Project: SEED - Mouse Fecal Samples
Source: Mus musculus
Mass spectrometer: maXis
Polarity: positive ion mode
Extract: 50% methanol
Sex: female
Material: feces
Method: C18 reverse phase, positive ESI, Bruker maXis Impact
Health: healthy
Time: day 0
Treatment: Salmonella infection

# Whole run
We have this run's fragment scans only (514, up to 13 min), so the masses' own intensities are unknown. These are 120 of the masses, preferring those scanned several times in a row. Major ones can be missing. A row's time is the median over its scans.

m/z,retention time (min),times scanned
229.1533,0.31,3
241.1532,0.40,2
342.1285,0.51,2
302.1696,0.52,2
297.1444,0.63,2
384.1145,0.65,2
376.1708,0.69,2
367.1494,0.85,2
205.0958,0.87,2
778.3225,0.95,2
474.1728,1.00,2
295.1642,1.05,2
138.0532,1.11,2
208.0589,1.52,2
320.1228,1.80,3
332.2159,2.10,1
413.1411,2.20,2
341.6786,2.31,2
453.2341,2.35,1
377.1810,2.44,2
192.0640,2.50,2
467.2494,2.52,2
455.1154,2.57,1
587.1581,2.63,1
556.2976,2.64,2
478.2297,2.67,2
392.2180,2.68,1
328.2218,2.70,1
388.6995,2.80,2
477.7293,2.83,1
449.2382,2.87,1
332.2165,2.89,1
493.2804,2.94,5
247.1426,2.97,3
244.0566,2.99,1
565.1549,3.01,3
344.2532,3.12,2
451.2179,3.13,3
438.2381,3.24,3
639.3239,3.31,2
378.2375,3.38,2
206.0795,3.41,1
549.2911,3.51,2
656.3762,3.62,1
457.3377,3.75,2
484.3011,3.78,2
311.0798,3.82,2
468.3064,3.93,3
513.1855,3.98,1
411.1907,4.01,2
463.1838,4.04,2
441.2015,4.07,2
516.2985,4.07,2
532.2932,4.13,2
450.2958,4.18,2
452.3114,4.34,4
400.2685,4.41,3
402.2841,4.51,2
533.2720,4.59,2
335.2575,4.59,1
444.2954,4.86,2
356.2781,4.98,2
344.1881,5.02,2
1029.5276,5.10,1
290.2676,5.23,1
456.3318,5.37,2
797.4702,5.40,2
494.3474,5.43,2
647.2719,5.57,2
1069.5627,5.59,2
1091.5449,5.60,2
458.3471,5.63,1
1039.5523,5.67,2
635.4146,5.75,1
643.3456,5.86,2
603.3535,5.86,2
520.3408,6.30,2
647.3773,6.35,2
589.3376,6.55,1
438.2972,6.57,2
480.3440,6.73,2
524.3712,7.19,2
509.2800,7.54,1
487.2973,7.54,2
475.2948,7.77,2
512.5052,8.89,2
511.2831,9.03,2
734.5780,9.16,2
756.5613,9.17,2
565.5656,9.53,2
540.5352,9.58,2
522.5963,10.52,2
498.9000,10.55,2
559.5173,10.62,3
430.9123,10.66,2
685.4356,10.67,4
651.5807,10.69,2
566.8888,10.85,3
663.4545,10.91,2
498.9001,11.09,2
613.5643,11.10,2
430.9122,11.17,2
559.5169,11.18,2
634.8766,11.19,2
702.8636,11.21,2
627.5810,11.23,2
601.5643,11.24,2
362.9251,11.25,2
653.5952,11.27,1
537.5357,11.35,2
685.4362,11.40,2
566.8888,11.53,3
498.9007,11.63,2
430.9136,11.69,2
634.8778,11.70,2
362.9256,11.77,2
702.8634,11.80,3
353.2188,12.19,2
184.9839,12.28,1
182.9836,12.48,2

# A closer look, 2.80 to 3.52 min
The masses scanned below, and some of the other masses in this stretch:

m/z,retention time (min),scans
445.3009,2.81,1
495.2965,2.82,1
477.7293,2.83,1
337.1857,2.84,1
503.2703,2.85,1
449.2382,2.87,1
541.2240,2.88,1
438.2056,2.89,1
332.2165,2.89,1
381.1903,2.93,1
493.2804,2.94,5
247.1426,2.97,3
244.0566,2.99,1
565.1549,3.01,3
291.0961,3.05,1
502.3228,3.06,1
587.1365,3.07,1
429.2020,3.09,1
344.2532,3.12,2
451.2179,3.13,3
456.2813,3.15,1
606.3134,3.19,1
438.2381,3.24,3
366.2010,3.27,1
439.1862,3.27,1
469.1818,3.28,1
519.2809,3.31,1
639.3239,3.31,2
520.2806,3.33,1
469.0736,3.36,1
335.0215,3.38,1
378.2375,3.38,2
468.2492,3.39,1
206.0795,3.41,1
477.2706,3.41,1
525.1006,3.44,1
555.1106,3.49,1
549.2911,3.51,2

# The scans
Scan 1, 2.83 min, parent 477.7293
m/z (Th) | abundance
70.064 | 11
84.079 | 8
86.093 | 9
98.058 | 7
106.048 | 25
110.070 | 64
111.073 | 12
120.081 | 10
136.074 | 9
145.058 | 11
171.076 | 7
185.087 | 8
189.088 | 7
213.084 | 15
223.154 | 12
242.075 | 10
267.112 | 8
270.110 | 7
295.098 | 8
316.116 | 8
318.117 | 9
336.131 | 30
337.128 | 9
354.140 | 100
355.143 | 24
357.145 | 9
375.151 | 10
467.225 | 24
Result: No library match. No confident formula. By mass alone: 145.058 C5H9N2O3+, 106.048 C3H8NO3+, 84.079 C5H10N+, 70.064 C4H8N+.

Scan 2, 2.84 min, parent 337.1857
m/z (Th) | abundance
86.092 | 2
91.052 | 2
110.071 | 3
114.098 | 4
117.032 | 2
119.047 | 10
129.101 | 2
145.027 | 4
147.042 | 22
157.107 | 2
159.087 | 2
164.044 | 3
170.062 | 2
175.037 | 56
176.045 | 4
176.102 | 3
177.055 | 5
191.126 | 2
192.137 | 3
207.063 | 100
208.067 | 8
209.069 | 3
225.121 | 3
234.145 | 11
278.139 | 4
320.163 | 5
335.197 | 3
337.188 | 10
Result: Tentatively Sinapoylagmatine, COc1cc(C=CC(=O)NCCCCN=C(N)N)cc(OC)c1O (C16H24N4O4, [M+H]+).
Structure candidates for C16H24N4O4 [M+H]+, most likely first:
Sinapoylagmatine, COc1cc(C=CC(=O)NCCCCN=C(N)N)cc(OC)c1O, p=0.64
other, p=0.36
Peaks:
119.047: C8H7O+
147.042: C9H7O2+
175.037: C10H7O3+
207.063: C11H11O4+
337.188: C16H25N4O4+ precursor

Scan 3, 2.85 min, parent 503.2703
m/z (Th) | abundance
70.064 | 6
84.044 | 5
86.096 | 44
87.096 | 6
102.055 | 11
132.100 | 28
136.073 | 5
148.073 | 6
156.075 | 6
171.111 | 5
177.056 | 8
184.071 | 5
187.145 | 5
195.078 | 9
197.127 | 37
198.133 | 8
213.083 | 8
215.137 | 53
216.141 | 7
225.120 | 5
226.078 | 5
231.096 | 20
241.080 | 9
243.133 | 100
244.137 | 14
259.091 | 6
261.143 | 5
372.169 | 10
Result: [M+H]+ of C22H38N4O9; a weak lead is CC(C)CC(N)C(=O)NC(CCC(=O)O)C(=O)NC(CCC(=O)O)C(=O)NC(CC(C)C)C(=O)O or something close to it.
Structure candidates for C22H38N4O9 [M+H]+, most likely first:
CC(C)CC(N)C(=O)NC(CCC(=O)O)C(=O)NC(CCC(=O)O)C(=O)NC(CC(C)C)C(=O)O, p=0.34
other, p=0.66
Peaks:
70.064: C4H8N+
84.044: C4H6NO+
86.096: C5H12N+
102.055: C4H8NO2+
132.100: C6H14NO2+
148.073: C9H10NO+
156.075: C6H10N3O2+
171.111: C8H15N2O2+
184.071: C7H10N3O3+
187.145: C14H19+
195.078: C14H11O+
197.127: C10H17N2O2+
213.083: C9H13N2O4+
215.137: C10H19N2O3+
225.120: C11H17N2O3+
231.096: C9H15N2O5+
241.080: C10H13N2O5+
243.133: C11H19N2O4+
372.169: C16H26N3O7+

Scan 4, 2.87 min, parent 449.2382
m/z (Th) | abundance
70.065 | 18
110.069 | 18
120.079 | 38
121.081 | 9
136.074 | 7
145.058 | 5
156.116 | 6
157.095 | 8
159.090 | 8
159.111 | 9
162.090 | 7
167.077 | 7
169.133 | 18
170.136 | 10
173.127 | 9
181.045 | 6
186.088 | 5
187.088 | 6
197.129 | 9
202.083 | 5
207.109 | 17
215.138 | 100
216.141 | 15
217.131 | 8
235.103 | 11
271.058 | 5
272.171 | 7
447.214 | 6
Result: C22H33N4O6+; most likely C22H32N4O6 as [M+H]+. No structure assigned.
Structure candidates for C22H32N4O6 [M+H]+, most likely first:
CC(C)C(NC(=O)C1CCCN1C(=O)C(CO)NC(=O)C(N)Cc1ccccc1)C(=O)O (in silico), p=0.20
other, p=0.80
Peaks:
70.065: C4H8N+
110.069: C5H8N3+
120.079: C8H10N+
136.074: C8H10NO+
145.058: C5H9N2O3+
157.095: C7H13N2O2+
159.090: C10H11N2+
159.111: C7H15N2O2+
162.090: C10H12NO+
169.133: C9H17N2O+
173.127: C8H17N2O2+
181.045: C4H9N2O6+
215.138: C10H19N2O3+
217.131: C13H17N2O+
235.103: C7H15N4O5+

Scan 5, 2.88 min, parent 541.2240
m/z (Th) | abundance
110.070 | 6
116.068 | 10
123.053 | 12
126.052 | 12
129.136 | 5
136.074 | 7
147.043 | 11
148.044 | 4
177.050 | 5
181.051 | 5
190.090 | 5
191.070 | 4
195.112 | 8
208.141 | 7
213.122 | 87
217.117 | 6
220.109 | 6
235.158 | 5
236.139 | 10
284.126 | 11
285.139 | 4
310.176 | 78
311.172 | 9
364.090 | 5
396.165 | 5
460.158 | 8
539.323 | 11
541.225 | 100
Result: Appears at about the same time as scan 3, and the two masses fit one molecule, C22H38N4O9, as [M+H]+ there and [M+K]+ here. That would make the ion C22H38KN4O9+.
Peaks:
110.070: C5H8N3+
123.053: C6H7N2O+
129.136: C7H17N2+
136.074: C8H10NO+
147.043: C9H7O2+
177.050: C5H9N2O5+
191.070: C11H11O3+
208.141: C11H18N3O+
217.117: C9H17N2O4+
541.225: C22H38KN4O9+ precursor

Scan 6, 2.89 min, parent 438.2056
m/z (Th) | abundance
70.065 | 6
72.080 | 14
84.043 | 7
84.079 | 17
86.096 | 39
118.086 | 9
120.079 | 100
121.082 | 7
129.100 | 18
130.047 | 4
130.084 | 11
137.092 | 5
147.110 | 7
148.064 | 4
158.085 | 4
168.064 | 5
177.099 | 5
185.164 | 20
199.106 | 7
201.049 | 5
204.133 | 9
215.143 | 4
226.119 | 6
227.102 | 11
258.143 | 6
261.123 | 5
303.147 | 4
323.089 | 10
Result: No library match. Formula candidates: C21H32N3O5S+ 0.11. By mass alone: 147.110 C6H15N2O2+, 118.086 C5H12NO2+, 86.096 C5H12N+, 84.079 C5H10N+, 72.080 C4H10N+, 70.065 C4H8N+. Commonly read as 86.096 (leucine or isoleucine immonium), 84.079 (lysine or pipecolate immonium), though other structures fit.

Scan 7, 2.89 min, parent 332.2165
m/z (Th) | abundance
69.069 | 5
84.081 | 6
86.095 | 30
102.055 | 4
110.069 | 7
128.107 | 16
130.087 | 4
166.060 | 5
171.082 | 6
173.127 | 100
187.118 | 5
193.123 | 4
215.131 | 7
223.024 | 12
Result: C15H30N3O5+; most likely C15H29N3O5 as [M+H]+. No structure assigned.
Structure candidates for C15H29N3O5 [M+H]+, most likely first:
Ser-Ile-Ile, CCC(C)C(NC(=O)C(NC(=O)C(N)CO)C(C)CC)C(=O)O, p=0.16
Ser-Ile-Leu, CCC(C)C(NC(=O)C(N)CO)C(=O)NC(CC(C)C)C(=O)O, p=0.10
Ser-Leu-Leu, CC(C)CC(NC(=O)C(CC(C)C)NC(=O)C(N)CO)C(=O)O, p=0.04
Ser-Leu-Ile, CCC(C)C(NC(=O)C(CC(C)C)NC(=O)C(N)CO)C(=O)O, p=0.04
other, p=0.66
Peaks:
69.069: C5H9+
84.081: C5H10N+
86.095: C5H12N+
102.055: C4H8NO2+
110.069: C5H8N3+
128.107: C7H14NO+
166.060: C7H8N3O2+
173.127: C8H17N2O2+
193.123: C12H17O2+

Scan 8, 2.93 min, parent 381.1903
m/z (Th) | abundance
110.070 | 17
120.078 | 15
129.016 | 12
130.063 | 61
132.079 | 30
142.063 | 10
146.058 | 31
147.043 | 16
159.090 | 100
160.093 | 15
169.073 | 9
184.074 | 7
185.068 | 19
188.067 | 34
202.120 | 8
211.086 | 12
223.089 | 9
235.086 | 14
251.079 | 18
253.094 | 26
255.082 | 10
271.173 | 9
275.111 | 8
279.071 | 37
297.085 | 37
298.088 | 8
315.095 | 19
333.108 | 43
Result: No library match. Formula candidates: C21H25N4O3+ 0.17.

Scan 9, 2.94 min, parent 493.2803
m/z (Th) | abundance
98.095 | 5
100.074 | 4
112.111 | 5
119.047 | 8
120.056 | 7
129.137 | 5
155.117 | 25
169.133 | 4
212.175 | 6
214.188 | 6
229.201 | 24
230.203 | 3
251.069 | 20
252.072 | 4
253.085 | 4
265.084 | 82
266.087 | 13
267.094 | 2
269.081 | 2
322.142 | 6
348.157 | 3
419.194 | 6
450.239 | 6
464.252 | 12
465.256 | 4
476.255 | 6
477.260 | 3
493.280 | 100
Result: [M+H]+ of C28H36N4O4; a weak lead is O=C1C2c3cc(ccc3OC2c2ccc(O)cc2)C2CC(O)=NCCCN1CCCCNCCCN2 or something close to it.
Structure candidates for C28H36N4O4 [M+H]+, most likely first:
O=C1C2c3cc(ccc3OC2c2ccc(O)cc2)C2CC(O)=NCCCN1CCCCNCCCN2, p=0.35
O=C1CC2NCCCNCCCCN(CCCN1)C(=O)C=Cc1ccc(O)c(c1)Oc1ccc2cc1, p=0.12
O=C1CC2NCCCNCCCCN(CCCN1)C(=O)C1c3c(cccc32)OC1c1ccc(O)cc1, p=0.11
O=C1CC2NCCCCNCCCN(CCCN1)C(=O)C1c3cc2ccc3OC1c1ccc(O)cc1, p=0.06
other, p=0.36
Peaks:
98.095: C6H12N+
100.074: C5H10NO+
112.111: C7H14N+
129.137: C7H17N2+
155.117: C8H15N2O+
169.133: C9H17N2O+
212.175: C11H22N3O+
214.188: C11H24N3O+
229.201: C11H25N4O+
251.069: C16H11O3+
253.085: C16H13O3+
265.084: C17H13O3+
322.142: C20H20NO3+
419.194: C25H27N2O4+ (loss of C3H10N2)
450.239: C26H32N3O4+ (loss of C2H5N)
464.252: C27H34N3O4+ (loss of CH3N)
476.255: C28H34N3O4+ (loss of NH3)
493.280: C28H37N4O4+ precursor

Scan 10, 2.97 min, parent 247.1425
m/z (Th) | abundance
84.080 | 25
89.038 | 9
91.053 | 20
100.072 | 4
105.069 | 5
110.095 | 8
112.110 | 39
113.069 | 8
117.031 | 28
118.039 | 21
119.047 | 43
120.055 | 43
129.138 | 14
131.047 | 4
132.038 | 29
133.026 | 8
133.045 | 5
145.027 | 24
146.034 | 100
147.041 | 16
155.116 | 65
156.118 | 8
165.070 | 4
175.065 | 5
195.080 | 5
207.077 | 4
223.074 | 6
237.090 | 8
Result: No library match. Formula candidates: C14H19N2O2+ 0.49. By mass alone: 129.138 C7H17N2+, 112.110 C7H14N+, 84.080 C5H10N+. Commonly read as 84.080 (lysine or pipecolate immonium), though other structures fit.

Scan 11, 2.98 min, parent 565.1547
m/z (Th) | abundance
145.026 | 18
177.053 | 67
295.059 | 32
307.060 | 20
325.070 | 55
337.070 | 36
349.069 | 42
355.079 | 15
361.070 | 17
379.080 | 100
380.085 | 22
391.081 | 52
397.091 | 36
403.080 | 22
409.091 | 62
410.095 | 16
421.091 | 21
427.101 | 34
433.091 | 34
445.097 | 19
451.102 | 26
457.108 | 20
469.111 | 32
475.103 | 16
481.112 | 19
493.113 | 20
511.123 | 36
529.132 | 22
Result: Formula C26H28O14, ion [M+H]+. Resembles Isoschaftoside (O=c1cc(-c2ccc(O)cc2)oc2c(C3OC(CO)C(O)C(O)C3O)c(O)c(C3OCC(O)C(O)C3O)c(O)c12) but not peak for peak; possibly an isomer. The isomer Schaftoside (O=c1cc(-c2ccc(O)cc2)oc2c(C3OCC(O)C(O)C3O)c(O)c(C3OC(CO)C(O)C(O)C3O)c(O)c12) fits about as well.
Peaks:
295.059: C17H11O5+
355.079: C19H15O7+
361.070: C14H17O11+
379.080: C14H19O12+
391.081: C15H19O12+
409.091: C15H21O13+
445.097: C18H21O13+
475.103: C19H23O14+ (loss of C7H6)
481.112: C25H21O10+
493.113: C26H21O10+
511.123: C26H23O11+ (loss of 3 H2O)
529.132: C26H25O12+ (loss of 2 H2O)

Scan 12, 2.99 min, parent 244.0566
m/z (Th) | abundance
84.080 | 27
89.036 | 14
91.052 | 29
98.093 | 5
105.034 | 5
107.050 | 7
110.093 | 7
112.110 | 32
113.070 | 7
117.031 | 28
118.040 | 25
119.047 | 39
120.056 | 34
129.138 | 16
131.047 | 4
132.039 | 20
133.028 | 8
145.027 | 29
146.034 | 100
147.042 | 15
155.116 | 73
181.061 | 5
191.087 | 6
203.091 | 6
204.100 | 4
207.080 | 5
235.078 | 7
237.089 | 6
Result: C11H11NNaO4+; most likely C11H11NO4 as [M+Na]+. No structure assigned. Class: Indoles and derivatives. Another ion of the same compound would help confirm this.
Peaks:
105.034: C7H5O+
133.028: C8H5O2+
145.027: C9H5O2+ (loss of C2H6NNaO2)

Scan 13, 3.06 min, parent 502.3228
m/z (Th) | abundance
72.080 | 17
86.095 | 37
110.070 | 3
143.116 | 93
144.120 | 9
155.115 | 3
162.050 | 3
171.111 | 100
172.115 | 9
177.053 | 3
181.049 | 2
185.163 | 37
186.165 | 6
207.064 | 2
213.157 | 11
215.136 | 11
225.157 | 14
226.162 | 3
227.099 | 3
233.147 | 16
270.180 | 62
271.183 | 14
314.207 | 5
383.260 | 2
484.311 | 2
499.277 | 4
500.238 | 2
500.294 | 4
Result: C23H44N5O7+; most likely C23H43N5O7 as [M+H]+. No structure assigned.
Peaks:
72.080: C4H10N+
86.095: C5H12N+
143.116: C7H15N2O+
171.111: C8H15N2O2+
185.163: C10H21N2O+
213.157: C11H21N2O2+
215.136: C10H19N2O3+
225.157: C12H21N2O2+
233.147: C10H21N2O4+
270.180: C13H24N3O3+

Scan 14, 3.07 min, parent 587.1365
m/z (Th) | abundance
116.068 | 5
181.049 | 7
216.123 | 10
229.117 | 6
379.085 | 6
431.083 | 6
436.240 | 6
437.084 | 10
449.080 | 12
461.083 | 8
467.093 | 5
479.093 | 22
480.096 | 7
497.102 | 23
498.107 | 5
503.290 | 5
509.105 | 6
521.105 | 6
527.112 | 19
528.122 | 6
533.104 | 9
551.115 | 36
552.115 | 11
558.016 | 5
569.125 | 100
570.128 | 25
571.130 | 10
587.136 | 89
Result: Elutes with scan 11, and the two masses fit one molecule, C26H28O14, as [M+H]+ there and [M+Na]+ here. The ion is then C26H28NaO14+.
Structure candidates for C26H28O14 [M+Na]+, most likely first:
Schaftoside, O=c1cc(-c2ccc(O)cc2)oc2c(C3OCC(O)C(O)C3O)c(O)c(C3OC(CO)C(O)C(O)C3O)c(O)c12, p=0.22
Isoschaftoside, O=c1cc(-c2ccc(O)cc2)oc2c(C3OC(CO)C(O)C(O)C3O)c(O)c(C3OCC(O)C(O)C3O)c(O)c12, p=0.14
Apigenin 6-C-glucoside 8-C-arabinoside, O=c1cc(-c2ccc(O)cc2)oc2c(C3OC(CO)C(O)C3O)c(O)c(C3OC(CO)C(O)C(O)C3O)c(O)c12, p=0.07
COc1ccc(-c2cc(=O)c3c(O)c(C4OCC(O)C(O)C4O)c(O)c(C4OCC(O)C(O)C4O)c3o2)cc1O, p=0.06
other, p=0.51
Peaks:
181.049: C9H9O4+
229.117: C13H18NaO2+
431.083: C17H19O13+
527.112: C24H24NaO12+ (loss of C2H4O2)
569.125: C26H26NaO13+ (loss of H2O)
587.136: C26H28NaO14+ precursor

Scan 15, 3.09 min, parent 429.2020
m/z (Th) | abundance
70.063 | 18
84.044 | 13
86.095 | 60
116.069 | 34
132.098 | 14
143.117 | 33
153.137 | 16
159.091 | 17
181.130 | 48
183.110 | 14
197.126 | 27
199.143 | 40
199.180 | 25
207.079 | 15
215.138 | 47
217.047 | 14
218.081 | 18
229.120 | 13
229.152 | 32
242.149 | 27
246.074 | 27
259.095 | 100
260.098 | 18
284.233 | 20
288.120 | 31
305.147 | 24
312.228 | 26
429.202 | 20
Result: Tentative composition C23H29N2O6+. A better scan would help confirm this.
Peaks:
70.063: C4H8N+
84.044: C4H6NO+
86.095: C5H12N+
116.069: C5H10NO2+
143.117: C7H15N2O+
153.137: C9H17N2+
159.091: C10H11N2+
181.130: C10H17N2O+
183.110: C9H15N2O2+
197.126: C10H17N2O2+
199.143: C10H19N2O2+
199.180: C11H23N2O+
207.079: C15H11O+
215.138: C10H19N2O3+
217.047: C12H9O4+
229.120: C15H17O2+
229.152: C11H21N2O3+
246.074: C13H12NO4+
259.095: C15H15O4+
288.120: C16H18NO4+
305.147: C16H21N2O4+
429.202: C23H29N2O6+ precursor

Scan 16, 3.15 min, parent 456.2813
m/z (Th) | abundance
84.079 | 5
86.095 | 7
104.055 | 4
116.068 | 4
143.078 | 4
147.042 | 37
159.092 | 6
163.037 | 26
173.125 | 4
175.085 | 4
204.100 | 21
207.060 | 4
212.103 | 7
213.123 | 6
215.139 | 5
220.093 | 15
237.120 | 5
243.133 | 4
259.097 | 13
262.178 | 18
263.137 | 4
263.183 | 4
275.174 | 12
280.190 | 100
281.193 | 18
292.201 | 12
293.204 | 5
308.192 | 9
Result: Tentative composition C21H38N5O6+. A better scan would help confirm this.
Peaks:
84.079: C5H10N+
86.095: C5H12N+
147.042: C9H7O2+
159.092: C10H11N2+
163.037: C9H7O3+
204.100: C12H14NO2+
262.178: C16H24NO2+
275.174: C16H23N2O2+
280.190: C16H26NO3+
292.201: C16H26N3O2+

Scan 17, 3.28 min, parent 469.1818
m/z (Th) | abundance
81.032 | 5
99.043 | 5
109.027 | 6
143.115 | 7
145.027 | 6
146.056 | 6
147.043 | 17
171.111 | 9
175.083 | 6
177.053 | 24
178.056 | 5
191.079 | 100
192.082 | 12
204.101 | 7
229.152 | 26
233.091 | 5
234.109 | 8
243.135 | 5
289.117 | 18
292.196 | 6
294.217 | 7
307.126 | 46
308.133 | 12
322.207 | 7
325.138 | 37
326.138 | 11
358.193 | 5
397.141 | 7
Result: Tentative composition C21H29N2O10+.
Peaks:
81.032: C5H5O+
99.043: C5H7O2+
109.027: C6H5O2+
143.115: C7H15N2O+
145.027: C9H5O2+
147.043: C9H7O2+
171.111: C8H15N2O2+
177.053: C10H9O3+
191.079: C10H11N2O2+
204.101: C12H14NO2+
229.152: C11H21N2O3+
233.091: C12H13N2O3+
234.109: C13H16NO3+
243.135: C16H19O2+
289.117: C15H17N2O4+
307.126: C15H19N2O5+
308.133: C12H22NO8+
397.141: C19H25O9+ (loss of C2H4N2O)

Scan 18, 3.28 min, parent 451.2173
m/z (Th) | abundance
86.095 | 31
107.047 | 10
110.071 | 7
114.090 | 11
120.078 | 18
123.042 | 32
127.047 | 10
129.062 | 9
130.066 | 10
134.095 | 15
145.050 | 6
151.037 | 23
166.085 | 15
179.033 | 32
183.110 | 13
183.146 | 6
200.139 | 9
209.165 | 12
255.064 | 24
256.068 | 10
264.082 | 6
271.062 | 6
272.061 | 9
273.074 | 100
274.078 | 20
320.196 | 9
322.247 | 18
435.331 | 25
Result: C21H31N4O7+; most likely C21H30N4O7 as [M+H]+. No structure assigned. Class: Polypeptides. A better scan would help confirm this.
Structure candidates for C21H30N4O7 [M+H]+, most likely first:
CC(C)CC(NC(=O)CNC(=O)C(CC(=O)O)NC(=O)C(N)Cc1ccccc1)C(=O)O (in silico), p=0.13
CCC(C)C(NC(=O)CNC(=O)C(CC(=O)O)NC(=O)C(N)Cc1ccccc1)C(=O)O (in silico), p=0.05
other, p=0.82
Peaks:
86.095: C5H12N+
110.071: C5H8N3+
114.090: C6H12NO+
120.078: C8H10N+
130.066: C9H8N+
134.095: C9H12N+
151.037: C8H7O3+
166.085: C9H12NO2+
183.110: C9H15N2O2+
183.146: C10H19N2O+
209.165: C12H21N2O+
271.062: C9H11N4O6+
273.074: C15H13O5+
320.196: C17H26N3O3+

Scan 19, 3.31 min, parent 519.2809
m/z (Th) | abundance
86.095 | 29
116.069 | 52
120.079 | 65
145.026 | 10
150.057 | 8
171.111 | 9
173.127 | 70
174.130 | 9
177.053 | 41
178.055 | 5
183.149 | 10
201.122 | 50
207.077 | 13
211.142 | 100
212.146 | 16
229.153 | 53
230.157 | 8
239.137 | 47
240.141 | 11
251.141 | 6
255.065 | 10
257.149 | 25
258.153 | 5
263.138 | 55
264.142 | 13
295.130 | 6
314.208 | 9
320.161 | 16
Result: C26H39N4O7+; most likely C26H38N4O7 as [M+H]+. No structure assigned. A better scan would help confirm this.
Peaks:
86.095: C5H12N+
116.069: C5H10NO2+
120.079: C8H10N+
171.111: C8H15N2O2+
173.127: C8H17N2O2+
177.053: C10H9O3+
183.149: C10H19N2O+
201.122: C9H17N2O3+
207.077: C15H11O+
211.142: C11H19N2O2+
229.153: C11H21N2O3+
239.137: C12H19N2O3+
251.141: C18H19O+
295.130: C19H19O3+
314.208: C20H28NO2+
320.161: C16H22N3O4+

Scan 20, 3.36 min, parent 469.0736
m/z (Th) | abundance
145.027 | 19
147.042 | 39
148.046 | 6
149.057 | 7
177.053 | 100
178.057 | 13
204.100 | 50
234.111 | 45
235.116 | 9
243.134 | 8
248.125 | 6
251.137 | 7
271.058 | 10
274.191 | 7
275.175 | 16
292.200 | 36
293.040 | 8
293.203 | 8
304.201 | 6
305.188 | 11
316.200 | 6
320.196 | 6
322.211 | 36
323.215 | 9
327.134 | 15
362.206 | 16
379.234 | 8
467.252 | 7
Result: The ion is C21H18NaO11+. Another ion of the same compound would help confirm this.

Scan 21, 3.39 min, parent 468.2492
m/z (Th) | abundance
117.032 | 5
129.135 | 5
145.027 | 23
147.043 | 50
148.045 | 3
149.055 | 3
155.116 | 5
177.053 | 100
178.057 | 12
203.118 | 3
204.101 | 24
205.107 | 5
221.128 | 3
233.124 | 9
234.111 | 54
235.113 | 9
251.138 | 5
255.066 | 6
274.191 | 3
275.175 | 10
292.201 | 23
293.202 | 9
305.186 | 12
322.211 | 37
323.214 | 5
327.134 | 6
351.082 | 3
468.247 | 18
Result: [M+H]+ of C26H33N3O5; a weak lead is COc1cc(C=CC(=O)NCCCCNCCCNC(=O)C=Cc2ccc(O)cc2)ccc1O or something close to it.
Structure candidates for C26H33N3O5 [M+H]+, most likely first:
COc1cc(C=CC(=O)NCCCCNCCCNC(=O)C=Cc2ccc(O)cc2)ccc1O, p=0.04
COc1cc(C=CC(=O)NCCCN(CCCCN)C(=O)C=Cc2ccc(O)cc2)ccc1O, p=0.04
COc1cc(C=CC(=O)NCCCNCCCCNC(=O)C=Cc2ccc(O)cc2)ccc1O, p=0.03
COc1cc(C=CC(=O)N(CCCCN)CCCNC(=O)C=Cc2ccc(O)cc2)ccc1O, p=0.03
other, p=0.86
Peaks:
117.032: C8H5O+
145.027: C9H5O2+
147.043: C9H7O2+
155.116: C8H15N2O+
177.053: C10H9O3+
204.101: C12H14NO2+
234.111: C13H16NO3+
468.247: C26H34N3O5+ precursor

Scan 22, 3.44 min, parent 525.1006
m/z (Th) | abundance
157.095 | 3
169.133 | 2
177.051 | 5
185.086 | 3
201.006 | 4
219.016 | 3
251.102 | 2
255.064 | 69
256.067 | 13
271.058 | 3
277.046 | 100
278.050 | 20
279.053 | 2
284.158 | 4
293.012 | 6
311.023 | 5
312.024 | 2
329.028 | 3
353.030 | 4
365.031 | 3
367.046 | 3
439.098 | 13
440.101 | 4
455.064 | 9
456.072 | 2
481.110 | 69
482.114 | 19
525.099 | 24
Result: Likely Malonyldaidzin, O=C(O)CC(=O)OCC1OC(Oc2ccc3c(=O)c(-c4ccc(O)cc4)coc3c2)C(O)C(O)C1O or a close isomer (C24H22O12, [M+Na]+).
Structure candidates for C24H22O12 [M+Na]+, most likely first:
Malonyldaidzin, O=C(O)CC(=O)OCC1OC(Oc2ccc3c(=O)c(-c4ccc(O)cc4)coc3c2)C(O)C(O)C1O, p=0.42
O=C(O)CC(=O)OCC1OC(Oc2cc(O)c3c(=O)c(-c4ccccc4)coc3c2)C(O)C(O)C1O, p=0.07
other, p=0.51
Peaks:
255.064: C15H11O4+
311.023: C9H11O12+
481.110: C23H22NaO10+ (loss of CO2)
525.099: C24H22NaO12+ precursor

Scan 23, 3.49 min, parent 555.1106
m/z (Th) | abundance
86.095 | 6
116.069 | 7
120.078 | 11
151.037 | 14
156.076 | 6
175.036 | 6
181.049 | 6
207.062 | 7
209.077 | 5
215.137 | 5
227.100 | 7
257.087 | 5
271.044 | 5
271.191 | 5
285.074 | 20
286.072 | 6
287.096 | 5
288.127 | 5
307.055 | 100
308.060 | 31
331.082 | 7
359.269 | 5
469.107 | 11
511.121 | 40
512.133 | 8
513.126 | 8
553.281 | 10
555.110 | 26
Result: [M+Na]+ of C25H24O13; a weak lead is Maackiain-3-O-glucosyl-6''-O-malonate, O=C(O)CC(=O)OCC1OC(Oc2ccc3c(c2)OCC2c4cc5c(cc4OC32)OCO5)C(O)C(O)C1O or something close to it.
Peaks:
181.049: C9H9O4+
271.044: C11H11O8+
285.074: C16H13O5+
469.107: C22H22NaO10+ (loss of C3H2O3)
511.121: C24H24NaO11+ (loss of CO2)
555.110: C25H24NaO13+ precursor

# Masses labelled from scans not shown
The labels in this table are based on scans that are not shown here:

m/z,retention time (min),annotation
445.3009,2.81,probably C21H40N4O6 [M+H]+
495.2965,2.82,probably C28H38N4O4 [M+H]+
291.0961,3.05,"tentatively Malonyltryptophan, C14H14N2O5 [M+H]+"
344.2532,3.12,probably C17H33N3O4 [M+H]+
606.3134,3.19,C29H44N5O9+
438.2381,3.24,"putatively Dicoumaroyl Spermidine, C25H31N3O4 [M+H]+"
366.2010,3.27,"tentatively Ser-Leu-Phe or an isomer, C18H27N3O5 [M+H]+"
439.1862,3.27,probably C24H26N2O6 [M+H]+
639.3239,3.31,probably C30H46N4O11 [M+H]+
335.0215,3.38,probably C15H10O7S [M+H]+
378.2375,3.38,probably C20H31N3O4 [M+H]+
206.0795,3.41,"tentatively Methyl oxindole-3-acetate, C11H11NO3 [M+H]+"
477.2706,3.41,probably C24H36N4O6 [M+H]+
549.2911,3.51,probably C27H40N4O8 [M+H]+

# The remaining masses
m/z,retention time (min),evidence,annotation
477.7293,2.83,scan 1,unknown
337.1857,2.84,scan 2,"tentatively Sinapoylagmatine, C16H24N4O4 [M+H]+"
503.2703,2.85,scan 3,"tentatively CC(C)CC(N)C(=O)NC(CCC(=O)O)C(=O)NC(CCC(=O)O)C(=O)NC(CC(C)C)C(=O)O or an isomer, C22H38N4O9 [M+H]+"
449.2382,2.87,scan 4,probably C22H32N4O6 [M+H]+
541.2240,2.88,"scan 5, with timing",probably [M+K]+ of the molecule that gives 503.2703 (C22H38N4O9)
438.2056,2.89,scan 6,unknown
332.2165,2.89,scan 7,probably C15H29N3O5 [M+H]+
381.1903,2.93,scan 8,unknown
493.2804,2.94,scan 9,"tentatively O=C1C2c3cc(ccc3OC2c2ccc(O)cc2)C2CC(O)=NCCCN1CCCCNCCCN2 or an isomer, C28H36N4O4 [M+H]+"
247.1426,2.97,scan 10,unknown
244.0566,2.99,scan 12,probably C11H11NO4 [M+Na]+
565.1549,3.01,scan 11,"tentatively Isoschaftoside or an isomer, C26H28O14 [M+H]+"
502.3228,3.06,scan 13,probably C23H43N5O7 [M+H]+
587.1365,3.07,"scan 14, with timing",probably [M+Na]+ of the molecule that gives 565.1549 (tentatively Isoschaftoside or an isomer)
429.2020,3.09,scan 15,tentatively C23H29N2O6+
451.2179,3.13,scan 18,probably C21H30N4O7 [M+H]+
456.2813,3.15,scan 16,tentatively C21H38N5O6+
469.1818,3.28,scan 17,tentatively C21H29N2O10+
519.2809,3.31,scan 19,probably C26H38N4O7 [M+H]+
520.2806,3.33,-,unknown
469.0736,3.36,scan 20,probably C21H18NaO11+
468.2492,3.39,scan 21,"tentatively COc1cc(C=CC(=O)NCCCCNCCCNC(=O)C=Cc2ccc(O)cc2)ccc1O or an isomer, C26H33N3O5 [M+H]+"
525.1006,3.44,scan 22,"likely Malonyldaidzin or an isomer, C24H22O12 [M+Na]+"
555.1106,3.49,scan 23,"tentatively Maackiain-3-O-glucosyl-6''-O-malonate or an isomer, C25H24O13 [M+Na]+"

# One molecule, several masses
- At 2.85 min, 2 masses probably come from one molecule, tentatively CC(C)CC(N)C(=O)NC(CCC(=O)O)C(=O)NC(CCC(=O)O)C(=O)NC(CC(C)C)C(=O)O or an isomer (C22H38N4O9): 503.2703 [M+H]+ and 541.2240 [M+K]+.
- At 3.01 min, 2 masses probably come from one molecule, tentatively Isoschaftoside or an isomer (C26H28O14): 565.1549 [M+H]+ and 587.1365 [M+Na]+.